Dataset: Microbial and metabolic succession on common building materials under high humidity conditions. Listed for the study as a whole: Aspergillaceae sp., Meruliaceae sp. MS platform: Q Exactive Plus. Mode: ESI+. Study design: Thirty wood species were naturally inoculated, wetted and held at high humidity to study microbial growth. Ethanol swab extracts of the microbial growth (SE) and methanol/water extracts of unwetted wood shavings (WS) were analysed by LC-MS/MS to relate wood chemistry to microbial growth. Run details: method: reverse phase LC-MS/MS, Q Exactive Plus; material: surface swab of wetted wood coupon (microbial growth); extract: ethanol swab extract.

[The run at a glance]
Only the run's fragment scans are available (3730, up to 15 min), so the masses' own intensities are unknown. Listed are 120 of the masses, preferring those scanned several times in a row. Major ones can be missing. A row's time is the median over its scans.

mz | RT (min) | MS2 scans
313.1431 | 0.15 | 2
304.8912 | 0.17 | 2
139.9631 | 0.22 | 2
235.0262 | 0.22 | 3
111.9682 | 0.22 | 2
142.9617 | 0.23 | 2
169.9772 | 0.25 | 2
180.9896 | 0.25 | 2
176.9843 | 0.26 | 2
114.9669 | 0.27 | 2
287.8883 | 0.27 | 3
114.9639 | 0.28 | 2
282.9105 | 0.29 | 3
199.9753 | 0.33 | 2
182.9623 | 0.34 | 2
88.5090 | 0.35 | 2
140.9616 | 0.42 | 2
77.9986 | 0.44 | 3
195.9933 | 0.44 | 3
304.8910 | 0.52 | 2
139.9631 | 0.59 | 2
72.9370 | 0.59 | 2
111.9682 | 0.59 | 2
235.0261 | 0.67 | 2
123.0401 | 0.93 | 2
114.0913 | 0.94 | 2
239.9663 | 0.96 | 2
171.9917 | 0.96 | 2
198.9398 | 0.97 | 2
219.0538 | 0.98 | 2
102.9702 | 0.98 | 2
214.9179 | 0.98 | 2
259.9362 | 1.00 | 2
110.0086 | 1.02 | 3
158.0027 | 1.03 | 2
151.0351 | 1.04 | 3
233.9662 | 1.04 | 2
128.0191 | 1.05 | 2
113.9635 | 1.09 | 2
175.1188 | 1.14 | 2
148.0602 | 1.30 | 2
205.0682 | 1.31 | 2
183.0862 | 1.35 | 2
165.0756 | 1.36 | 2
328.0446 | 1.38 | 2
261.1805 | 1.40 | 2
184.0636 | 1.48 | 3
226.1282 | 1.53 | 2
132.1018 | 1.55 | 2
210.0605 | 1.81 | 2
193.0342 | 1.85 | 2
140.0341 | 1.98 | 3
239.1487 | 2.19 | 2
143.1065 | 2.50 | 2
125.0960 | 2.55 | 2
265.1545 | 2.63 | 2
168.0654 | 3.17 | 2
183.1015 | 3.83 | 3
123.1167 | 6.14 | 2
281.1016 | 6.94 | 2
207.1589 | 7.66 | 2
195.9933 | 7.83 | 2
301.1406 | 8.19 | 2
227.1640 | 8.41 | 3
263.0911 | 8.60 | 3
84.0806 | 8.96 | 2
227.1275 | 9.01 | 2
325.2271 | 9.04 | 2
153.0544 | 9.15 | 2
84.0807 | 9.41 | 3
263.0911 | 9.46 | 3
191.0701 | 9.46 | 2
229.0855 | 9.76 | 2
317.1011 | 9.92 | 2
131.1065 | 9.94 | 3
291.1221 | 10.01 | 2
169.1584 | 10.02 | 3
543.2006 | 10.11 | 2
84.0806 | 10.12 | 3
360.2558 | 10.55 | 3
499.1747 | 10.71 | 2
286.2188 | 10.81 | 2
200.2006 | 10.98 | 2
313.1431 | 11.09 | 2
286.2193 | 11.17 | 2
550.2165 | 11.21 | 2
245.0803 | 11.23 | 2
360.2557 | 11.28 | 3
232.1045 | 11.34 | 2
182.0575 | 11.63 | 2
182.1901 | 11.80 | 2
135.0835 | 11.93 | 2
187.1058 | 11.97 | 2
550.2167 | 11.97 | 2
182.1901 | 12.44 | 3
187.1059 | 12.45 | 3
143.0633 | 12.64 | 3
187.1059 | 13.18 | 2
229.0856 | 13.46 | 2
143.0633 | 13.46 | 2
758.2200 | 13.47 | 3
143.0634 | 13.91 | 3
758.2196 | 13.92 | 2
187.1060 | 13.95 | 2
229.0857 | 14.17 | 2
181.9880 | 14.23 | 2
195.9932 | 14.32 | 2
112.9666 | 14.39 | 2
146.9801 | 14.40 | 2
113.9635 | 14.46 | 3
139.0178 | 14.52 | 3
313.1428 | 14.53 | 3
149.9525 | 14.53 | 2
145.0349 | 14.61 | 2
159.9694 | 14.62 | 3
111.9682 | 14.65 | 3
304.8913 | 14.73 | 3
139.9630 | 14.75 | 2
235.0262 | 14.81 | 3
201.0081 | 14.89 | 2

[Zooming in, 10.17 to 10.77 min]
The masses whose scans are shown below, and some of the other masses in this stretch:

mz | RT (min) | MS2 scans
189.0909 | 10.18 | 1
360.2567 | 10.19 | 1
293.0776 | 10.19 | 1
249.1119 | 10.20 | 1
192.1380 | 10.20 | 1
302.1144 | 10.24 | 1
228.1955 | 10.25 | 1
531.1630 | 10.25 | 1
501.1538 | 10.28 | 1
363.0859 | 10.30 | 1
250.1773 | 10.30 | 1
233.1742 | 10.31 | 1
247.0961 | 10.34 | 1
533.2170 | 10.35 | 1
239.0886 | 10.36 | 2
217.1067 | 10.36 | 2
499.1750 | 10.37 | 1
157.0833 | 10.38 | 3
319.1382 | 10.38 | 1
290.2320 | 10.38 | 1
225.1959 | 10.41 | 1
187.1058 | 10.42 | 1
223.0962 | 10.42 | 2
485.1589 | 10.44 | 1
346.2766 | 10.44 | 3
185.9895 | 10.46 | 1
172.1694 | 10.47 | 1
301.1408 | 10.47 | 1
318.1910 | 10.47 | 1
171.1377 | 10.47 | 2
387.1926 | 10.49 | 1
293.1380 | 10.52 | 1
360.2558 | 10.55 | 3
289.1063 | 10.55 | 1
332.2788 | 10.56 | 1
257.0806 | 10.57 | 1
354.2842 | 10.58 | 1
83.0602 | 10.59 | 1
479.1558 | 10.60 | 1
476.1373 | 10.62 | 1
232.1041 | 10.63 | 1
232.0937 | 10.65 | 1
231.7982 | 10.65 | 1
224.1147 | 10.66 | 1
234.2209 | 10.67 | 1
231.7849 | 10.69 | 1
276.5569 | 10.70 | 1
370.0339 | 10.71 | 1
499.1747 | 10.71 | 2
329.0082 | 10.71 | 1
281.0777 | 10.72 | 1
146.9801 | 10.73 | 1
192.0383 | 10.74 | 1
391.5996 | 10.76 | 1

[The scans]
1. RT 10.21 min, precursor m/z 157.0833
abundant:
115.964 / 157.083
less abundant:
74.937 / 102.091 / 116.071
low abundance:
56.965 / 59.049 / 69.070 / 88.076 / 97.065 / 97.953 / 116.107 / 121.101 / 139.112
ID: Best ion formula, uncertain: C6H14NaO3+.

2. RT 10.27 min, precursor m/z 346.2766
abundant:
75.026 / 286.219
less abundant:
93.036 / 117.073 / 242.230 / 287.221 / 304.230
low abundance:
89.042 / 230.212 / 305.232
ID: Best ion formula, uncertain: C19H40NO2S+. This ion alone may not settle the call.
Fragment ions:
75.026: C3H7S+
89.042: C4H9S+
93.036: C3H9OS+
117.073: C6H13S+
230.212: C13H28NO2+
286.219: C16H32NOS+ (loss of C3H8O)
304.230: C16H34NO2S+ (loss of C3H6)

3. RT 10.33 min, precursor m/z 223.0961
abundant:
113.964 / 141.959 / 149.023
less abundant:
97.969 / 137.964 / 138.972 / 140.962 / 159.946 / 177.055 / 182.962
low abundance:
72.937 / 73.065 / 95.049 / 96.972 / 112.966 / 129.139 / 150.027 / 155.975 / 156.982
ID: [M+H]+ of C12H14O4; best candidate, uncertain: Diethyl phthalate, CCOC(=O)c1ccccc1C(=O)OCC. Likely class: Benzene and substituted derivatives.
Fragment ions:
73.065: C4H9O+
149.023: C8H5O3+ (loss of C4H10O)
177.055: C10H9O3+ (loss of C2H6O)
Ranked candidates for C12H14O4 [M+H]+:
Diethyl phthalate, CCOC(=O)c1ccccc1C(=O)OCC, p=0.62
other, p=0.38

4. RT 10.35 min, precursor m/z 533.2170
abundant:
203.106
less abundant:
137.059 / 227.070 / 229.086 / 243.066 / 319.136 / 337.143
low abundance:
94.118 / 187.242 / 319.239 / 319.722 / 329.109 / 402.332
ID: Formula candidates: C26H38NaO8S+, score 0.13.

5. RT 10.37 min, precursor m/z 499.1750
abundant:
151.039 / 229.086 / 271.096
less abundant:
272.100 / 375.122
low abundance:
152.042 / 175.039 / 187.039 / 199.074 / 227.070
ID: Best ion formula, uncertain: C30H27O7+.
Fragment ions:
151.039: C8H7O3+
229.086: C14H13O3+
271.096: C16H15O4+
375.122: C23H19O5+

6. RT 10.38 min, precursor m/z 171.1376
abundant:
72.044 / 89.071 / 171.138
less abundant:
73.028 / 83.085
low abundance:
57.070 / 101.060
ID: Ion C10H19O2+, likely [M+H]+ of C10H18O2; structure open.

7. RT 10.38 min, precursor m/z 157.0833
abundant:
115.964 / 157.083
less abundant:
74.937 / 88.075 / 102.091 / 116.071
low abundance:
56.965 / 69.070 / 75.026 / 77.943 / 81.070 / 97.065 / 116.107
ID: By mass alone: 116.071 C5H10NO2+, 88.075 C4H10NO+.

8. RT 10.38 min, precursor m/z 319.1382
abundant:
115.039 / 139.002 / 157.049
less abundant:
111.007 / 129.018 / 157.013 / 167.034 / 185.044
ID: Neutral formula C14H22O8 ([M+H]+); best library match Acetyltriethyl citrate, SMILES CCOC(=O)CC(CC(=O)OCC)(OC(C)=O)C(=O)OCC. Regioisomers cannot be ruled out by MS2. (Organic acids and derivatives / Carboxylic acids and derivatives).
Fragment ions:
111.007: C5H3O3+
115.039: C5H7O3+
129.018: C5H5O4+
157.013: C6H5O5+
157.049: C7H9O4+
167.034: C8H7O4+
185.044: C8H9O5+

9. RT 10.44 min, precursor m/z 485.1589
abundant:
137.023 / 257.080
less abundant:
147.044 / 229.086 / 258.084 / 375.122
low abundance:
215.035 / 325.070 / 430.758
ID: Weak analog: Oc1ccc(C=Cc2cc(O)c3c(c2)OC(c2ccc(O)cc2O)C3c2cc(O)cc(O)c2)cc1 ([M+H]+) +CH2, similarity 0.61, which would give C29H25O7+.

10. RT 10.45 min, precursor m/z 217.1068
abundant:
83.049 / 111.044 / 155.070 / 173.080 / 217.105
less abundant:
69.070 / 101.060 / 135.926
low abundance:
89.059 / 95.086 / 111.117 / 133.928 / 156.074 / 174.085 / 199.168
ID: Formula candidates: C10H17O5+, score 0.72. The first would be C10H16O5 as [M+H]+. If C10H17O5+: fragment formulas: 173.080 C8H13O4+, 155.070 C8H11O3+, 111.044 C6H7O2+, 101.060 C5H9O2+, 95.086 C7H11+, 83.049 C5H7O+, 69.070 C5H9+.

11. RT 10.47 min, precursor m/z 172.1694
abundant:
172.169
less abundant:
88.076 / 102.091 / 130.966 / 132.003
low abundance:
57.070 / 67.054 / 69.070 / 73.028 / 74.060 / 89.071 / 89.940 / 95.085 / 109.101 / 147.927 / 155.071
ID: Ion C10H22NO+, likely [M+H]+ of C10H21NO; structure open.
Fragment ions:
57.070: C4H9+
67.054: C5H7+
69.070: C5H9+
74.060: C3H8NO+ (loss of C7H14)
88.076: C4H10NO+ (loss of C6H12)
95.085: C7H11+
102.091: C5H12NO+ (loss of C5H10)
109.101: C8H13+
172.169: C10H22NO+ (precursor)
Ranked candidates for C10H21NO [M+H]+:
Decanamide, CCCCCCCCCC(N)=O, p=0.23
other, p=0.77

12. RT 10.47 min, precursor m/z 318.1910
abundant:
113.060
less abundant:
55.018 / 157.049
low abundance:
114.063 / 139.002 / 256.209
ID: Ion C15H28NO6+, likely [M+NH4]+ of C15H24O6; structure open.
Fragment ions:
55.018: C3H3O+
113.060: C6H9O2+
157.049: C7H9O4+
Ranked candidates for C15H24O6 [M+NH4]+:
2-[2-(2-prop-2-enoyloxypropoxy)propoxy]propyl prop-2-enoate, C=CC(=O)OCC(C)OCC(C)OCC(C)OC(=O)C=C, p=0.40
C=CC(=O)OCC(C)OCC(C)OC(C)COC(=O)C=C, p=0.13
C=CC(=O)OC(C)COCC(C)OCC(C)OC(=O)C=C, p=0.08
C=CC(=O)OCC(C)OC(C)COCC(C)OC(=O)C=C, p=0.03
3-[3-(3-prop-2-enoyloxypropoxy)propoxy]propyl prop-2-enoate, C=CC(=O)OCCCOCCCOCCCOC(=O)C=C, p=0.03
other, p=0.33

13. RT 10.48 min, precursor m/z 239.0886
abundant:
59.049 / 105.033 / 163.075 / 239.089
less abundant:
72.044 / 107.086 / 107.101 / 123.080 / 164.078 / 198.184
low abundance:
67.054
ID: [M+Na]+ of C10H16O5; best candidate, uncertain: Lactone G (AA-DEG), O=C1CCCCC(=O)OCCOCCO1. This ion alone may not settle the call.
Fragment ions:
59.049: C3H7O+
67.054: C5H7+
105.033: C7H5O+
107.086: C8H11+
123.080: C8H11O+
163.075: C10H11O2+
239.089: C10H16NaO5+ (precursor)

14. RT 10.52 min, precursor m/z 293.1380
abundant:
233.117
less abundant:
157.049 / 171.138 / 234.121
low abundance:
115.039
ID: Best ion formula, uncertain: C16H21O5+.
Fragment ions:
115.039: C5H7O3+
157.049: C7H9O4+
233.117: C14H17O3+ (loss of C2H4O2)

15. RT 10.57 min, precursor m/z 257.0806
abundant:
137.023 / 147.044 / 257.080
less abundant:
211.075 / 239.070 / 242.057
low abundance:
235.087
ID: [M+H]+ of isoliquiritigenin (C15H12O4); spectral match. O=C(C=Cc1ccc(O)cc1)c1ccc(O)cc1O The isomer Liquiritigenin (O=C1CC(c2ccc(O)cc2)Oc2cc(O)ccc21) fits about as well.
Fragment ions:
137.023: C7H5O3+
147.044: C9H7O2+
211.075: C14H11O2+ (loss of CH2O2)
239.070: C15H11O3+ (loss of H2O)
257.080: C15H13O4+ (precursor)

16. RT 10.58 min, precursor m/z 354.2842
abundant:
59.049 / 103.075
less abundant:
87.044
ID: Ion C17H40NO6+, likely [M+NH4]+ of C17H36O6; structure open. Likely class: Organooxygen compounds.
Fragment ions:
59.049: C3H7O+
87.044: C4H7O2+
103.075: C5H11O2+
Ranked candidates for C17H36O6 [M+NH4]+:
CCCCOCCOCCOCOCCOCCOCCCC, p=0.42
other, p=0.58

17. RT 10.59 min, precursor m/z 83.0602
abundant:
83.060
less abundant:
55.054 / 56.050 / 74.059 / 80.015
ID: Ion C4H7N2+, likely [M+H]+ of C4H6N2; structure open.

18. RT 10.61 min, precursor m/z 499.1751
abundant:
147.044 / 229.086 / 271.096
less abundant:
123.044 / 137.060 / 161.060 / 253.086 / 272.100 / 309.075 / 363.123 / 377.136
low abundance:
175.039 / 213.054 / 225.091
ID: Ion formula C30H27O7+; adduct and structure open.
Fragment ions:
123.044: C7H7O2+
137.060: C8H9O2+
147.044: C9H7O2+
161.060: C10H9O2+
175.039: C10H7O3+
213.054: C13H9O3+
229.086: C14H13O3+
253.086: C16H13O3+
271.096: C16H15O4+
309.075: C18H13O5+
363.123: C22H19O5+
377.136: C23H21O5+

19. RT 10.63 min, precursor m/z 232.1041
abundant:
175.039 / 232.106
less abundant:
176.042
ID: Ion C14H15O3+, likely [M+H]+ of C14H14O3; structure open. The selected precursor is its M+1 isotope peak.

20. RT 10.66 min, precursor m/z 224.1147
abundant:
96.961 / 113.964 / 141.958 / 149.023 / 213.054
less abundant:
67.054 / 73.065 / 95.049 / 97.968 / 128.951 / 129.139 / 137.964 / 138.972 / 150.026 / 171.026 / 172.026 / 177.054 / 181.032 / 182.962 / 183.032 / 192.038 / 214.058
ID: By mass alone: 129.139 C7H17N2+, 73.065 C4H9O+, 67.054 C5H7+.

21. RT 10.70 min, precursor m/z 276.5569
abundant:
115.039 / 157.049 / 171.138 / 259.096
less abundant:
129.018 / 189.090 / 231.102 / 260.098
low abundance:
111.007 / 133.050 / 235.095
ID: Unassigned.

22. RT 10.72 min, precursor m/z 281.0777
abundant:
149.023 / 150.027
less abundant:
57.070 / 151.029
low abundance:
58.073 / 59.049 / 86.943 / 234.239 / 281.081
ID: Best ion formula, uncertain: C15H14NaO4+. This ion alone may not settle the call.
Fragment ions:
57.070: C4H9+
149.023: C8H5O3+
281.081: C15H14NaO4+ (precursor)

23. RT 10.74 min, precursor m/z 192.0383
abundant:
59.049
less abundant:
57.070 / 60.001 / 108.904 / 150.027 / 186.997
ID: Precursor loses C2H2O to 150.027.

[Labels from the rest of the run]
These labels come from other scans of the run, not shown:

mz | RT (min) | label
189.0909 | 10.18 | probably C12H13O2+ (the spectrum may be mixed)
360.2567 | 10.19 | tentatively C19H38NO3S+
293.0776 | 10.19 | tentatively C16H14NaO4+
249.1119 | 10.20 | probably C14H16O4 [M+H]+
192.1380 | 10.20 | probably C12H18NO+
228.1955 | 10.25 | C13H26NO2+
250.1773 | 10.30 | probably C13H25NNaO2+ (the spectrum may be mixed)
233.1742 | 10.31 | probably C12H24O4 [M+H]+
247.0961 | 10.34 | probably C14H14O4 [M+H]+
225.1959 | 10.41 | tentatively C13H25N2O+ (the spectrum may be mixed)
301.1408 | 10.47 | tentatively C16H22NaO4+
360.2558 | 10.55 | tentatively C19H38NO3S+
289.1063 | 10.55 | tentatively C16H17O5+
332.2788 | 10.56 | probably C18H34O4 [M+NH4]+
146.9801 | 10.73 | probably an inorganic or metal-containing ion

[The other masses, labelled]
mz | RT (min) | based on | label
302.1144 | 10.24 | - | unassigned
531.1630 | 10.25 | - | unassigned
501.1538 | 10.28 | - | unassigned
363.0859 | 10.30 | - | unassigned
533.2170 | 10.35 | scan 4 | unassigned
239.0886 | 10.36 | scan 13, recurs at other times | tentatively Lactone G (AA-DEG), C10H16O5 [M+Na]+, usually a lab contaminant (perhaps background, or a peak's tail)
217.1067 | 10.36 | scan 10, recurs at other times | unassigned (perhaps background, or a peak's tail)
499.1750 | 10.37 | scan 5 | tentatively C30H27O7+
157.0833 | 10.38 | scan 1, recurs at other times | tentatively C6H14NaO3+ (perhaps background, or a peak's tail)
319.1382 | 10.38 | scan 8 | putatively Acetyltriethyl citrate, C14H22O8 [M+H]+, usually a lab contaminant
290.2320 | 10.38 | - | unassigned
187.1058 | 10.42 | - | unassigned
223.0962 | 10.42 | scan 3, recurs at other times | tentatively Diethyl phthalate, C12H14O4 [M+H]+, usually a lab contaminant (perhaps background, or a peak's tail)
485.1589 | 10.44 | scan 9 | unassigned
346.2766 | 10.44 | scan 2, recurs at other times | tentatively C19H40NO2S+ (perhaps background, or a peak's tail)
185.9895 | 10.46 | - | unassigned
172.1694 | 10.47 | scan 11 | probably C10H21NO [M+H]+
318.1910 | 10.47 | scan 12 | probably C15H24O6 [M+NH4]+
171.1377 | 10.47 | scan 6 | probably C10H18O2 [M+H]+
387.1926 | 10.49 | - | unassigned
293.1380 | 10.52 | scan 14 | tentatively C16H21O5+
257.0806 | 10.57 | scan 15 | putatively isoliquiritigenin or an isomer, C15H12O4 [M+H]+
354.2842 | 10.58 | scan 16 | probably C17H36O6 [M+NH4]+
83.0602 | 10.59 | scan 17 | probably C4H6N2 [M+H]+
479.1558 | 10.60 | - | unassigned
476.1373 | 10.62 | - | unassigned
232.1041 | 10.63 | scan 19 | perhaps an isotope peak of C14H15O3+
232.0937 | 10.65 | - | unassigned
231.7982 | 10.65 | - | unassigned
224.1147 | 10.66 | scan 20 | unassigned
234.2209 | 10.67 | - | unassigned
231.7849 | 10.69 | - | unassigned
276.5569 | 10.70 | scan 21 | unassigned
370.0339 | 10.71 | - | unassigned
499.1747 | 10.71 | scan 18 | C30H27O7+
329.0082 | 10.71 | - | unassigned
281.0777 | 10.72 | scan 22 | tentatively C15H14NaO4+
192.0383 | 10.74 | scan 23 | unassigned
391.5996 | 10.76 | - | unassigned